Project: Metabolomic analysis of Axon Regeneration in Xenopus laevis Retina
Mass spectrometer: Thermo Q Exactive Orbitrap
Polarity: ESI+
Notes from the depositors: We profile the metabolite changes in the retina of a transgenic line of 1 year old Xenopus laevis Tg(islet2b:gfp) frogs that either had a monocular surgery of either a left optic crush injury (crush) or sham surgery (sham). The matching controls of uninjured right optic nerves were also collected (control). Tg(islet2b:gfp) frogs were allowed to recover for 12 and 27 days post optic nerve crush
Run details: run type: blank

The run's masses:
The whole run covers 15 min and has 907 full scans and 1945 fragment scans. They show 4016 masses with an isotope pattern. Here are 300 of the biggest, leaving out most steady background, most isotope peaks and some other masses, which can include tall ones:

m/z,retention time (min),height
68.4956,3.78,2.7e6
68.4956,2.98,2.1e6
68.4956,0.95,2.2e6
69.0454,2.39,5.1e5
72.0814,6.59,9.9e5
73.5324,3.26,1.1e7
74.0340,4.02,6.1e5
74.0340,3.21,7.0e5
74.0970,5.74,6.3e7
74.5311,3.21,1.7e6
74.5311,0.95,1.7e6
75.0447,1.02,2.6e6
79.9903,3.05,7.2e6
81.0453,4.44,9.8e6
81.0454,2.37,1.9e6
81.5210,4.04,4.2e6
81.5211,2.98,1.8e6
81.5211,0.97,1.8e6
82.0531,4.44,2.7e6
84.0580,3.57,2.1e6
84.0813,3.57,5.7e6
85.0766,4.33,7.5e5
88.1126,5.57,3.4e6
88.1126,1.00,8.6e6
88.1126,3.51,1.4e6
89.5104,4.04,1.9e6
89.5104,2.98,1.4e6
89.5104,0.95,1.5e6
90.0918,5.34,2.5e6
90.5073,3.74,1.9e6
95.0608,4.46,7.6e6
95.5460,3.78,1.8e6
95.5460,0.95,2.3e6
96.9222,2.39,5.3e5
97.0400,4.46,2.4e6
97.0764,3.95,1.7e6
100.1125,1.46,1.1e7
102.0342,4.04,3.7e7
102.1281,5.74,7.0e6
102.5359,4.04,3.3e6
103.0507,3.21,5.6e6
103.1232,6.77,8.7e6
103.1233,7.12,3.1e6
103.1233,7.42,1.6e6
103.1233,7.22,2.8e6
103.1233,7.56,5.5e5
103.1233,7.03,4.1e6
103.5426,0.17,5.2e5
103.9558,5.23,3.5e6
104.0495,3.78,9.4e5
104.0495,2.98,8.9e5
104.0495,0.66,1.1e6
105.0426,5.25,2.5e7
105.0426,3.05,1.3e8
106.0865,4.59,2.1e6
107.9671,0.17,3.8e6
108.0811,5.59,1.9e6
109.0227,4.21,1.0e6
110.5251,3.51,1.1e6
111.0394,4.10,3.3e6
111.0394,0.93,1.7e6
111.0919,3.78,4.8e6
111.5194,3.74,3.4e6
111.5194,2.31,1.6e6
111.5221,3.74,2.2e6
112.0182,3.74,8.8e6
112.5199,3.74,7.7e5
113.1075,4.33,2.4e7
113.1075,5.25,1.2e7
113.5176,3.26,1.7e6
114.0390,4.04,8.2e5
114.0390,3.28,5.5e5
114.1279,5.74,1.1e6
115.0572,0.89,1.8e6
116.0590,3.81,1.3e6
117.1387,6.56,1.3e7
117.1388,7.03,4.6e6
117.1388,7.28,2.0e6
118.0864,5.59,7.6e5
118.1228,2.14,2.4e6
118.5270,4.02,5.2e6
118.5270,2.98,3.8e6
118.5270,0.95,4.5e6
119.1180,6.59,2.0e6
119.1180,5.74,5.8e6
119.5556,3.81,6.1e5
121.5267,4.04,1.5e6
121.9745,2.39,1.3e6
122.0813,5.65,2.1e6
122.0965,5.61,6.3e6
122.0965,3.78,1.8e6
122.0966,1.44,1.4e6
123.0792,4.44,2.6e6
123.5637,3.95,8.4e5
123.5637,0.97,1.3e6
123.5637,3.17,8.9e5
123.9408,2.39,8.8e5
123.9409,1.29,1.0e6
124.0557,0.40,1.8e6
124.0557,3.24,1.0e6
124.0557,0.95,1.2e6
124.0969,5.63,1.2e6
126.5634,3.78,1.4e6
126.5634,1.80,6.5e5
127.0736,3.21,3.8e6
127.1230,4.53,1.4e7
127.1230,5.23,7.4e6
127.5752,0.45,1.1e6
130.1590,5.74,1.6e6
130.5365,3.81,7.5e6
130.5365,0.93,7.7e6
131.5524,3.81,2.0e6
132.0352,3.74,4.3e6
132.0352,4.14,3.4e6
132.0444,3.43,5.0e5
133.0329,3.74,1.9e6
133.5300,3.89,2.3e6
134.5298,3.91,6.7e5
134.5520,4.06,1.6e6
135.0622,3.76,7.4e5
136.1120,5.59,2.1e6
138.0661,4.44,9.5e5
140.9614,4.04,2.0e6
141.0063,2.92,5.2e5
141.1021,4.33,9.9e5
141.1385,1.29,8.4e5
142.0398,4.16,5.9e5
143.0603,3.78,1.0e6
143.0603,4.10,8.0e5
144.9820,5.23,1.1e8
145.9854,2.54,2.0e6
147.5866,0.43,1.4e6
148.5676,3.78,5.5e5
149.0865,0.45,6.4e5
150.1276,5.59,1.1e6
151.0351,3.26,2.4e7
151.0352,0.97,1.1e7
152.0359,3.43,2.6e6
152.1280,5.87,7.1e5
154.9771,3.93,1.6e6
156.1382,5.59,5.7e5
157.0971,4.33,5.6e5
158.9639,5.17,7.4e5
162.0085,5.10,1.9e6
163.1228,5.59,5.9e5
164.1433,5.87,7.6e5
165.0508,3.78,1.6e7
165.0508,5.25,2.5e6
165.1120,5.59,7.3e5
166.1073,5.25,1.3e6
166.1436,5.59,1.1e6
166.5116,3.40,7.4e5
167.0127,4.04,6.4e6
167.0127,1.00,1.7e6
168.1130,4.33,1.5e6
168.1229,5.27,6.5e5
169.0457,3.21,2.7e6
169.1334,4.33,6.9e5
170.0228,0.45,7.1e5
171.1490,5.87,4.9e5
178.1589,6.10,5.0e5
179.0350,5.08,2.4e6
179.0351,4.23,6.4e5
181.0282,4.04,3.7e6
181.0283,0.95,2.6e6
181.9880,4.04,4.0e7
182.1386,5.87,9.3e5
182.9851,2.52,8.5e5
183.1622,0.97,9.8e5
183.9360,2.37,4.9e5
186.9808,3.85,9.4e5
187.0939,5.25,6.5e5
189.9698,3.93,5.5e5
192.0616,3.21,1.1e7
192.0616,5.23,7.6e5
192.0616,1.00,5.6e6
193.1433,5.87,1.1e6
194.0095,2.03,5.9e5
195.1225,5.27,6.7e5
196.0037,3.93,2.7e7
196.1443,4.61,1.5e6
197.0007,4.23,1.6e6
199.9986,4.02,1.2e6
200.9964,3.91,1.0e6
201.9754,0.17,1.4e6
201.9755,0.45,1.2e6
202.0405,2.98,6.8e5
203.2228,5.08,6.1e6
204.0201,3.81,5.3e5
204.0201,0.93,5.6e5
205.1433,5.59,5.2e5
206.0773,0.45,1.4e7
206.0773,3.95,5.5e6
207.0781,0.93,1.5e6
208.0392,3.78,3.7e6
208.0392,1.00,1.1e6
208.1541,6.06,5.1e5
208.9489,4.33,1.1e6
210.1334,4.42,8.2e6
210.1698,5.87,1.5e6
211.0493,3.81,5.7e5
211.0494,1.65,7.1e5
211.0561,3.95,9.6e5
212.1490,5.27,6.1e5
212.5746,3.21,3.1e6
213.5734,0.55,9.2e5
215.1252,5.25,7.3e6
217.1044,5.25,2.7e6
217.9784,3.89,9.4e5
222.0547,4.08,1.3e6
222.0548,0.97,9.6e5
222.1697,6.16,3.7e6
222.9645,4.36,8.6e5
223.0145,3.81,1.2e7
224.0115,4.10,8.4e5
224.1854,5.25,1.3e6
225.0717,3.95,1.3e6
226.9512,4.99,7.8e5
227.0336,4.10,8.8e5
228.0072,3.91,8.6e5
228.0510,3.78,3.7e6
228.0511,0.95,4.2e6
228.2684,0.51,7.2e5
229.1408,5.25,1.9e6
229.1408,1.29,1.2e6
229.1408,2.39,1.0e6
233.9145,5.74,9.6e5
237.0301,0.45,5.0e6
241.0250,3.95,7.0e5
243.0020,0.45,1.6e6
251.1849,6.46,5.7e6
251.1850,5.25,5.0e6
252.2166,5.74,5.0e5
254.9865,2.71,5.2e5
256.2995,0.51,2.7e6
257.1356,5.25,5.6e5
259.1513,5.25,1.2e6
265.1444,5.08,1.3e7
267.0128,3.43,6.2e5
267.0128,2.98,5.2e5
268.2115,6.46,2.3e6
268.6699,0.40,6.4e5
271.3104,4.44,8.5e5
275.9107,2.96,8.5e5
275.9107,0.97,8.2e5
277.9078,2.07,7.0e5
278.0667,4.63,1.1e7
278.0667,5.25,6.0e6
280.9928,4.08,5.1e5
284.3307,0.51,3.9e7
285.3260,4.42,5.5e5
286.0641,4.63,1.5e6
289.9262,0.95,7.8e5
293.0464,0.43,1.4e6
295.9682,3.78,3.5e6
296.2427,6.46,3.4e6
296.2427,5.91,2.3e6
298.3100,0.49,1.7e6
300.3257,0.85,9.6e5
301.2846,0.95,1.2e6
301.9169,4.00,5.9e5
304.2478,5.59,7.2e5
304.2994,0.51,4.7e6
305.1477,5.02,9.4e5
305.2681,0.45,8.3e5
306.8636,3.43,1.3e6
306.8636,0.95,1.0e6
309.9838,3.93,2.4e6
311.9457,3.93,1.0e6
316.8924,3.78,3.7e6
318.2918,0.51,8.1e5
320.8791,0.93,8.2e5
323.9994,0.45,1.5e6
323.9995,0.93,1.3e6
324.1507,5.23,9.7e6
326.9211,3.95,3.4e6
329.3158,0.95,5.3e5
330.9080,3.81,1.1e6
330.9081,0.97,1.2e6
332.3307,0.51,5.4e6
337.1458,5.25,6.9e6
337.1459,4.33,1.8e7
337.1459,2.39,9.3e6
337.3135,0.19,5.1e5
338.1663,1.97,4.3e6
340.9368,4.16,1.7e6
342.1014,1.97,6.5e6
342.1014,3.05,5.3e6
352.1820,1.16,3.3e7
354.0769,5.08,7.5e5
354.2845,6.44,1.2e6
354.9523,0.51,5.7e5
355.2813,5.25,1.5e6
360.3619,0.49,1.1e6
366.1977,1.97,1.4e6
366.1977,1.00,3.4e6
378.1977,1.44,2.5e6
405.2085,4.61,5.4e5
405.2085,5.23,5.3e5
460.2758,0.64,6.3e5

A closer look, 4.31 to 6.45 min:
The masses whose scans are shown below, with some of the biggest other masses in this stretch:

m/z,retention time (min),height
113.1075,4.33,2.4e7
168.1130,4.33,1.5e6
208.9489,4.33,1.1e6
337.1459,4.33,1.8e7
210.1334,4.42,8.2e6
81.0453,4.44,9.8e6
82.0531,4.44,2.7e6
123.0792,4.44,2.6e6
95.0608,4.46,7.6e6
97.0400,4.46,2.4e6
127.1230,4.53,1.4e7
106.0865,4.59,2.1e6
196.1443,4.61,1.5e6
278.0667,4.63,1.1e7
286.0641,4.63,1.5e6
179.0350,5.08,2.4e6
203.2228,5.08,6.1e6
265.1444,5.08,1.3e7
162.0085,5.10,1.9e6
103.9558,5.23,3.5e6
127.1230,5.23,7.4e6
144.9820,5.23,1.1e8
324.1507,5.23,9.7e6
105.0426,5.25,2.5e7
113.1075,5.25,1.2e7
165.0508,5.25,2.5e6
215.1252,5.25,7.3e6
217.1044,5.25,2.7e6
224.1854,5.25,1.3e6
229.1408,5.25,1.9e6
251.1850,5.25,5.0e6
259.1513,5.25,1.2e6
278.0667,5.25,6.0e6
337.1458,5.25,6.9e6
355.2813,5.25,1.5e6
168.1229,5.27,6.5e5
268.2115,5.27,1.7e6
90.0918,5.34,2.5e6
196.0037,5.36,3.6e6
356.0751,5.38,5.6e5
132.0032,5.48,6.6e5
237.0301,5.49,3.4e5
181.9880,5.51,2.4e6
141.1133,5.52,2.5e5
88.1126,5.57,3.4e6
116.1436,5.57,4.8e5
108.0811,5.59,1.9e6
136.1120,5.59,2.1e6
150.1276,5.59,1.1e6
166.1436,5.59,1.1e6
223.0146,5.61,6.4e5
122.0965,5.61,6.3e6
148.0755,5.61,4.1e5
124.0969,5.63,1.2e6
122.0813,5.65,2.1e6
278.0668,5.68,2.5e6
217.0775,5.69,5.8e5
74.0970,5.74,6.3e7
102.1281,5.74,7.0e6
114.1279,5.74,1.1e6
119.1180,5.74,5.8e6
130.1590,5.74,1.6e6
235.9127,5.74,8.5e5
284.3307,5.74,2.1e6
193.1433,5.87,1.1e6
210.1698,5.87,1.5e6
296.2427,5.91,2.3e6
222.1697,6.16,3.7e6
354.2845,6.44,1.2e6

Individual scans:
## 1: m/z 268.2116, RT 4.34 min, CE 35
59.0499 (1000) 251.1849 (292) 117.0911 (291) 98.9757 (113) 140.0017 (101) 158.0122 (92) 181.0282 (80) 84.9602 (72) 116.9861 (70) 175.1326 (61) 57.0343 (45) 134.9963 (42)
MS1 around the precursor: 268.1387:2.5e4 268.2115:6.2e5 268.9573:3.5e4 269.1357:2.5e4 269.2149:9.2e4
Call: C12H30NO5+; most likely C12H26O5 as [M+NH4]+. No structure assigned. Estimated probability 0.99. Likely class: Organooxygen compounds.
Ranked candidates for C12H26O5 [M+NH4]+: Tetrapropylene glycol, CC(O)COC(C)COC(C)COC(C)CO 0.30 | 3-[3-[3-(3-hydroxypropoxy)propoxy]propoxy]propan-1-ol, OCCCOCCCOCCCOCCCO 0.26 | CC(O)COCC(C)OC(C)COCC(C)O 0.04 | none of these 0.40
Annotated peaks: 57.0343 = C3H5O+ | 59.0499 = C3H7O+ | 117.0911 = C6H13O2+ | 175.1326 = C9H19O3+ | 251.1849 = C12H27O5+

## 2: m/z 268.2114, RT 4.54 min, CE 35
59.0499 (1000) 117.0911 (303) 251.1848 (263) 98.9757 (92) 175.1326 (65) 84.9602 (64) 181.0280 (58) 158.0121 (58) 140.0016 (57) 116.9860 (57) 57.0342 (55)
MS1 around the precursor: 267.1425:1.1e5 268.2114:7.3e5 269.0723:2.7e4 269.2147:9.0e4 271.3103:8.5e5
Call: C12H30NO5+; most likely C12H26O5 as [M+NH4]+. No structure assigned. Estimated probability 0.99. Likely class: Organooxygen compounds.
Ranked candidates for C12H26O5 [M+NH4]+: Tetrapropylene glycol, CC(O)COC(C)COC(C)COC(C)CO 0.30 | 3-[3-[3-(3-hydroxypropoxy)propoxy]propoxy]propan-1-ol, OCCCOCCCOCCCOCCCO 0.26 | CC(O)COCC(C)OC(C)COCC(C)O 0.04 | none of these 0.40
Annotated peaks: 57.0342 = C3H5O+ | 59.0499 = C3H7O+ | 117.0911 = C6H13O2+ | 175.1326 = C9H19O3+ | 251.1848 = C12H27O5+

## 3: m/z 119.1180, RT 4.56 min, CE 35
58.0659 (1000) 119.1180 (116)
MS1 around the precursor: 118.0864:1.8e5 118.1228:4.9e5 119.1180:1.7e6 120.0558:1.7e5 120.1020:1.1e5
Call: Ion formula probably C5H15N2O+. Estimated probability 0.83.
Annotated peaks: 58.0659 = C3H8N+ | 119.1180 = C5H15N2O+ (precursor)

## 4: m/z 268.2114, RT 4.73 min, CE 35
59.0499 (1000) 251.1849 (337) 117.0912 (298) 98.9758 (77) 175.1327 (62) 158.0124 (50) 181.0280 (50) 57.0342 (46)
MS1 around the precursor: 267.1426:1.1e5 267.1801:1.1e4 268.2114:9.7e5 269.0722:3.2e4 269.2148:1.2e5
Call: C12H30NO5+; most likely C12H26O5 as [M+NH4]+. No structure assigned. Estimated probability 0.97. Likely class: Organooxygen compounds.
Ranked candidates for C12H26O5 [M+NH4]+: 3-[3-[3-(3-hydroxypropoxy)propoxy]propoxy]propan-1-ol, OCCCOCCCOCCCOCCCO 0.48 | Tetrapropylene glycol, CC(O)COC(C)COC(C)COC(C)CO 0.23 | none of these 0.29
Annotated peaks: 57.0342 = C3H5O+ | 59.0499 = C3H7O+ | 117.0912 = C6H13O2+ | 175.1327 = C9H19O3+ | 251.1849 = C12H27O5+

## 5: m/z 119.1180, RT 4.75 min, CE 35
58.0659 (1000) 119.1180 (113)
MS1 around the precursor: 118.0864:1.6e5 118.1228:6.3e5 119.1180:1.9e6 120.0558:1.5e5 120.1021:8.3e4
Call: Ion formula probably C5H15N2O+. Estimated probability 0.83.
Annotated peaks: 58.0659 = C3H8N+ | 119.1180 = C5H15N2O+ (precursor)

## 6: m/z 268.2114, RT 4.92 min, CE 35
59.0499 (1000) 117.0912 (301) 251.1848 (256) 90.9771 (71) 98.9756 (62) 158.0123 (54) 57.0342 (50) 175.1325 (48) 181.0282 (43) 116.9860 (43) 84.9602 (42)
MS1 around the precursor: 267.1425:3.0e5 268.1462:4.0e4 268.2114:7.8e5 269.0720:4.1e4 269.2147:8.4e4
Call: C12H30NO5+; most likely C12H26O5 as [M+NH4]+. No structure assigned. Estimated probability 0.99. Likely class: Organooxygen compounds.
Ranked candidates for C12H26O5 [M+NH4]+: Tetrapropylene glycol, CC(O)COC(C)COC(C)COC(C)CO 0.30 | 3-[3-[3-(3-hydroxypropoxy)propoxy]propoxy]propan-1-ol, OCCCOCCCOCCCOCCCO 0.26 | CC(O)COCC(C)OC(C)COCC(C)O 0.04 | none of these 0.40
Annotated peaks: 57.0342 = C3H5O+ | 59.0499 = C3H7O+ | 117.0912 = C6H13O2+ | 175.1325 = C9H19O3+ | 251.1848 = C12H27O5+

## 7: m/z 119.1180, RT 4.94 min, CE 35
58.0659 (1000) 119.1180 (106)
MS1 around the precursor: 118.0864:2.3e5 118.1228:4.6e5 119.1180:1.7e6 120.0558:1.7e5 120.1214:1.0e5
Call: Ion formula probably C5H15N2O+. Estimated probability 0.83.
Annotated peaks: 58.0659 = C3H8N+ | 119.1180 = C5H15N2O+ (precursor)

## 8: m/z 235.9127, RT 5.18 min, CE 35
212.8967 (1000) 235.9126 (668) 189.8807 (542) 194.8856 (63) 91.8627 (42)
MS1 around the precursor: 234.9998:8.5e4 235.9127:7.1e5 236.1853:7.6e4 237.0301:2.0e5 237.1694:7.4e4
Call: Likely inorganic or metal-containing ion. Estimated probability 0.80.

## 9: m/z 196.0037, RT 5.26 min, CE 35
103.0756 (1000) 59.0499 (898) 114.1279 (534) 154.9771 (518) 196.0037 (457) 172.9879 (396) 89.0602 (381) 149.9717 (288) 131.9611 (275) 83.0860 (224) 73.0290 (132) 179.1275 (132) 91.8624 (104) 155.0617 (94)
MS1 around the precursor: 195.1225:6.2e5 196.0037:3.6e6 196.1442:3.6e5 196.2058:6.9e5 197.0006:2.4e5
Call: Not annotated.

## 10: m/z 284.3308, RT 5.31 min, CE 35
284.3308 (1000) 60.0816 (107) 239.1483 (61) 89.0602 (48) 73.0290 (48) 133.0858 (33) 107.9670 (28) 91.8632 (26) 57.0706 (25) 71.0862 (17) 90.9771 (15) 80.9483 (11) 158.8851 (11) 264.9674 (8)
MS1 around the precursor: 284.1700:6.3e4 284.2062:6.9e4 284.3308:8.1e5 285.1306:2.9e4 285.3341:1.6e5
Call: The ion is C19H42N+. A better scan would help confirm this.

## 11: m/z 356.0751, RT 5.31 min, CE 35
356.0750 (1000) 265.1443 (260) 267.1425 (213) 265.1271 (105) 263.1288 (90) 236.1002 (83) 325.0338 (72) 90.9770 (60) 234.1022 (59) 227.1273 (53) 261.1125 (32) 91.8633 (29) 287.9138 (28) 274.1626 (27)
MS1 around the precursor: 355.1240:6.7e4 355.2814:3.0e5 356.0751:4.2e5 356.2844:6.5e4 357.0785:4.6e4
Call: Losses from the precursor: CH5N to 325.0338.

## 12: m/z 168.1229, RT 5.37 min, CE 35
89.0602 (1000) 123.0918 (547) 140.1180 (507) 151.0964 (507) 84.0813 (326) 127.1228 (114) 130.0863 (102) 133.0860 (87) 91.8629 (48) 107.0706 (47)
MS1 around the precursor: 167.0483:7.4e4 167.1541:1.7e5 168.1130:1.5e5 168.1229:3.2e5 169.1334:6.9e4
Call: The ion is C6H18NO4+. Estimated probability 0.99. Likely class: Organooxygen compounds.
Annotated peaks: 89.0602 = C4H9O2+ | 107.0706 = C4H11O3+ | 133.0860 = C6H13O3+ | 151.0964 = C6H15O4+

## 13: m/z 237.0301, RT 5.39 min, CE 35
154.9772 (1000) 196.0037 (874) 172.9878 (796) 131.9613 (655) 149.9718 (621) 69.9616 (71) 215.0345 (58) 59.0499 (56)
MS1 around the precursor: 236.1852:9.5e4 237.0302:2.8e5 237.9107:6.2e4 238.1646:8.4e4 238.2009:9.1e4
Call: Likely inorganic or metal-containing ion. Estimated probability 0.80.

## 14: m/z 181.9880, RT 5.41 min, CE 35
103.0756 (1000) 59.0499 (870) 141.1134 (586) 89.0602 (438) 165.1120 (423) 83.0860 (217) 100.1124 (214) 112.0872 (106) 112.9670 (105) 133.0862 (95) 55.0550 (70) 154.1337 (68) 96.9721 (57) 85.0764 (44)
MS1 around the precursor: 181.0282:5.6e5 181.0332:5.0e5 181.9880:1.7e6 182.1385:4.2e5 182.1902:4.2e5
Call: Unassigned.

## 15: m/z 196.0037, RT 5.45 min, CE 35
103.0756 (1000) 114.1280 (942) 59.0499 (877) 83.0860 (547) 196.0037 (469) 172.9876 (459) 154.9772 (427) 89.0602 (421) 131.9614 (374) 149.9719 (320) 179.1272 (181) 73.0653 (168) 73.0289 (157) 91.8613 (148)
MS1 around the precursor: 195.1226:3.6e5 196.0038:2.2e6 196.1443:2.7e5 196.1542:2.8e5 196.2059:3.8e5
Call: No annotation.

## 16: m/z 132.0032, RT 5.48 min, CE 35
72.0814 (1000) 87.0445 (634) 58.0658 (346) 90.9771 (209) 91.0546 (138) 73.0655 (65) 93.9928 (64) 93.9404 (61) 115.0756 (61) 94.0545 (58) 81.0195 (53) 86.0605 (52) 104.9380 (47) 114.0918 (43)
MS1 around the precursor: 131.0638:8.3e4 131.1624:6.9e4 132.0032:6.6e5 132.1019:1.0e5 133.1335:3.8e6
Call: Not annotated.

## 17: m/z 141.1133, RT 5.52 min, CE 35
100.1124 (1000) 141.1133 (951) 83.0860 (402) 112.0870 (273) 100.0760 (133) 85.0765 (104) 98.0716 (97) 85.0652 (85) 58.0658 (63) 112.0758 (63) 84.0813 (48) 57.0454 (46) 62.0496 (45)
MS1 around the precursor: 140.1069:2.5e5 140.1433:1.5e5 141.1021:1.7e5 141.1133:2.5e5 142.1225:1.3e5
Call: Ion formula probably C6H13N4+. This spectrum alone may not be enough to confirm it. The spectrum may be mixed.

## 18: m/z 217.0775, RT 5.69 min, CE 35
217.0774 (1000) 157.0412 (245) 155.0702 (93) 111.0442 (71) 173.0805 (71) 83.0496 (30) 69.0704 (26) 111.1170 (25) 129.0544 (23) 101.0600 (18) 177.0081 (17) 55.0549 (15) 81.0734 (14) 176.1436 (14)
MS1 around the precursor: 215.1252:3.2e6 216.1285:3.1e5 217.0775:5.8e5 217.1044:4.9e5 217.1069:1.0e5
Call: Small ions: 155.0702 C8H11O3+. The spectrum may be mixed.

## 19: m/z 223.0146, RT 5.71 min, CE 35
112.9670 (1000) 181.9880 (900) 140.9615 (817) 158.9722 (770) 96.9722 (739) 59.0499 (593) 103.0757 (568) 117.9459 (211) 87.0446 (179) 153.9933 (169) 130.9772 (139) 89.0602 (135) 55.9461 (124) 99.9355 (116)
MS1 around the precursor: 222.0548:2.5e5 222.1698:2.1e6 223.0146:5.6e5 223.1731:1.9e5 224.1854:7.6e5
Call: Likely inorganic or metal-containing ion. Estimated probability 0.80.

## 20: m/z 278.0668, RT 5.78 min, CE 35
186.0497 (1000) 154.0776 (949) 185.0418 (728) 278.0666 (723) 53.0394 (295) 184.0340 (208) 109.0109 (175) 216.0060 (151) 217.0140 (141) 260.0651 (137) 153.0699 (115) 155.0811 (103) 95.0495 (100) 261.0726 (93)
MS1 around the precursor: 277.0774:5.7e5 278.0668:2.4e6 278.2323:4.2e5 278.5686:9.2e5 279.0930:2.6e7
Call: Small ions: 95.0495 C6H7O+. Formula candidates: C14H16NOS2+ 0.09.

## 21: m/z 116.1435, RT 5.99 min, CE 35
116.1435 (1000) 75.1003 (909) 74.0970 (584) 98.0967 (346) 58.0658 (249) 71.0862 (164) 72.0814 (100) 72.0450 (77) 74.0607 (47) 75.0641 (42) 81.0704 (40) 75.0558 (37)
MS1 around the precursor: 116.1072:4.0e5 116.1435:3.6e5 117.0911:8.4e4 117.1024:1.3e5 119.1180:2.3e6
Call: Ion formula probably C7H18N+. This spectrum alone may not be enough to confirm it. The spectrum may be mixed.

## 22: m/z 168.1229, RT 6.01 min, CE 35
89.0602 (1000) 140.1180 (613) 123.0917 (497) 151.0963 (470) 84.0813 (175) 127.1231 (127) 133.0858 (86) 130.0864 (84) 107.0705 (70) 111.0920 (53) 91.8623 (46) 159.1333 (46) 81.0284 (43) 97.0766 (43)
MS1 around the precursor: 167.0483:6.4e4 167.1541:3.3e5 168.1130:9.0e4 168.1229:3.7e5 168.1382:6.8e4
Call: [M+NH4]+ of C6H14O4, probably Triethylene glycol, OCCOCCOCCO. Estimated probability 0.71. Likely class: Organooxygen compounds.
Ranked candidates for C6H14O4 [M+NH4]+: Triethylene glycol, OCCOCCOCCO 0.71 | none of these 0.29
Annotated peaks: 89.0602 = C4H9O2+ (piece *CCOCCO) | 107.0705 = C4H11O3+ (piece *OCCOCCO) | 133.0858 = C6H13O3+ | 151.0963 = C6H15O4+

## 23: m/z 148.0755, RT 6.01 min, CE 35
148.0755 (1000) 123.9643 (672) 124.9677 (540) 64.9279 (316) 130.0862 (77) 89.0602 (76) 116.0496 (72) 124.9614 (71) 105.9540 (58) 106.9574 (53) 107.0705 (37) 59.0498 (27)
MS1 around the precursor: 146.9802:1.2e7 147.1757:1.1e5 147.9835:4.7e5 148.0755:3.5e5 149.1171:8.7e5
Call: The ion is C9H10NO+. The spectrum may be mixed.

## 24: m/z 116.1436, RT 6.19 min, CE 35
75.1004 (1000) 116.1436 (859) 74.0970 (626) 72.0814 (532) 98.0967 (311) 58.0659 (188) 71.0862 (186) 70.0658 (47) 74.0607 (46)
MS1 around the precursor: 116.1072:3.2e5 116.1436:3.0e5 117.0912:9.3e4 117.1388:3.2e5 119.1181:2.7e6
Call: Ion formula probably C7H18N+. This spectrum alone may not be enough to confirm it. Estimated probability 0.82. The spectrum may be mixed.
Ranked candidates for C7H17N [M+H]+: N,N-diethylpropan-2-amine, CCN(CC)C(C)C 0.07 | CCCN(CC)CC 0.04 | none of these 0.89
Annotated peaks: 58.0659 = C3H8N+ | 71.0862 = C5H11+ | 72.0814 = C4H10N+ | 74.0970 = C4H12N+ | 116.1436 = C7H18N+ (precursor)

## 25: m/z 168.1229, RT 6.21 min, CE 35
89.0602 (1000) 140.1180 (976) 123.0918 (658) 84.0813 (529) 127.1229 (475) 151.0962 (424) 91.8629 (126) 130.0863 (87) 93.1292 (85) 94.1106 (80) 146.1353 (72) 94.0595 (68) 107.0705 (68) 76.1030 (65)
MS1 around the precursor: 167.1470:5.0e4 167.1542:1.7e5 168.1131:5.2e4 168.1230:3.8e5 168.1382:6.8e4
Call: Losses from the precursor: NH3 to 151.0962. Small ions: 140.1180 C7H14N3+, 123.0918 C7H11N2+, 107.0705 C4H11O3+.

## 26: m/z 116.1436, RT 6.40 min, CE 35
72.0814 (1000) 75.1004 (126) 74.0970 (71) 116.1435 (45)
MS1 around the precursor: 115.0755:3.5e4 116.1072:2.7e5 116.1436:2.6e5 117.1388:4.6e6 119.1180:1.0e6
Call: Ion formula probably C7H18N+. This spectrum alone may not be enough to confirm it. Estimated probability 0.61. The spectrum may be mixed.
Annotated peaks: 72.0814 = C4H10N+ | 74.0970 = C4H12N+ | 116.1435 = C7H18N+ (precursor)

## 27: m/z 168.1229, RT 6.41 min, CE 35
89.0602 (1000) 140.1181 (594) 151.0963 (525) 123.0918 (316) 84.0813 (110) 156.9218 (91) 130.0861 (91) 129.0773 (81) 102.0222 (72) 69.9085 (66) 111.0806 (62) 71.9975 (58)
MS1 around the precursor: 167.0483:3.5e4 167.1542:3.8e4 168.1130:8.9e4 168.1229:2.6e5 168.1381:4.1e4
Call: [M+NH4]+ of C6H14O4; best candidate, uncertain: Triethylene glycol, OCCOCCOCCO. Estimated probability 0.70. Likely class: Organooxygen compounds.
Ranked candidates for C6H14O4 [M+NH4]+: Triethylene glycol, OCCOCCOCCO 0.70 | none of these 0.30
Annotated peaks: 89.0602 = C4H9O2+ | 151.0963 = C6H15O4+

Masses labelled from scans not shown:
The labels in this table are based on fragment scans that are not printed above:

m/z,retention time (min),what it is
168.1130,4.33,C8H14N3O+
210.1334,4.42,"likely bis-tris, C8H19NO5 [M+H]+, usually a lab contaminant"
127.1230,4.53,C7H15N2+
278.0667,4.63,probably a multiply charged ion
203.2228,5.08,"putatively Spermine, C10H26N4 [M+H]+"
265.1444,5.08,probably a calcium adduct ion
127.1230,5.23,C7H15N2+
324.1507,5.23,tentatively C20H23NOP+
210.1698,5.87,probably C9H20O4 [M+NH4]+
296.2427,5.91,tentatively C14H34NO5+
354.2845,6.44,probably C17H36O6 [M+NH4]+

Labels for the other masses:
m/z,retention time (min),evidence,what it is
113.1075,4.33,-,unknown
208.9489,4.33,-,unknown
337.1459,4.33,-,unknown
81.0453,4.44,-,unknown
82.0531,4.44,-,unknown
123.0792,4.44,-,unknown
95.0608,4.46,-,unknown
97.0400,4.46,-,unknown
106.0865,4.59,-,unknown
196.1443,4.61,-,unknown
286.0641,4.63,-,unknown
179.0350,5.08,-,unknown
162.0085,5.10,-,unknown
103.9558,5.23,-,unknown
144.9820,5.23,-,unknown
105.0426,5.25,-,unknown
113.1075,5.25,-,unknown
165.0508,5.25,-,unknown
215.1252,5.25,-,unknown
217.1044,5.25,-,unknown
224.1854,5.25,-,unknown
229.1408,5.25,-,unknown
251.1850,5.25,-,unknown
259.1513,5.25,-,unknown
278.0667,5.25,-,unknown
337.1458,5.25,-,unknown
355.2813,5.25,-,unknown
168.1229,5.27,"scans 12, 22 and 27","likely Triethylene glycol, C6H14O4 [M+NH4]+, usually a lab contaminant"
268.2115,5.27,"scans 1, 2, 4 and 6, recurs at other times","probably C12H26O5 [M+NH4]+ (perhaps background, or a peak's tail)"
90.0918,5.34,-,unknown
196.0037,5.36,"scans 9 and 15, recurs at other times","unknown (perhaps background, or a peak's tail)"
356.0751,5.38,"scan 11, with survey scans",probably an isotope peak of 354.0769
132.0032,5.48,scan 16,unknown
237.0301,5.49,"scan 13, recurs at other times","probably an inorganic or metal-containing ion (perhaps background, or a peak's tail)"
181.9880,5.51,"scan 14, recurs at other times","unknown (perhaps background, or a peak's tail)"
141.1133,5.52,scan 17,tentatively C6H13N4+ (the spectrum may be mixed)
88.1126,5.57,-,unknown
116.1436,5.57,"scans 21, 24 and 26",tentatively C7H18N+ (the spectrum may be mixed)
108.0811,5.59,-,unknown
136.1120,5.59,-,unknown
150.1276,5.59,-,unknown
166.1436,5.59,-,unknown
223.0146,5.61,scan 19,probably an inorganic or metal-containing ion
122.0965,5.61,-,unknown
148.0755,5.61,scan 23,probably C9H10NO+ (the spectrum may be mixed)
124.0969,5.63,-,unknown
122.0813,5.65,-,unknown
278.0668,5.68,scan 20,unknown
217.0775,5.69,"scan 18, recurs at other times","unknown (perhaps background, or a peak's tail)"
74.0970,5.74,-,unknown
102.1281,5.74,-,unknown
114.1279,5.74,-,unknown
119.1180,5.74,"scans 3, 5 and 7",tentatively C5H15N2O+
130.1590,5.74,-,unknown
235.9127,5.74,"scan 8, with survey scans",probably an isotope peak of 233.9145
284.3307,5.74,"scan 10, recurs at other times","probably C19H42N+ (perhaps background, or a peak's tail)"
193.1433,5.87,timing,probably [M+H]+ of the molecule that gives 210.1698 (C9H20O4)
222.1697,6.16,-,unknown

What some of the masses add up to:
- At 5.87 min, 2 masses probably come from one molecule, C9H20O4: 210.1698 [M+NH4]+ and 193.1433 [M+H]+.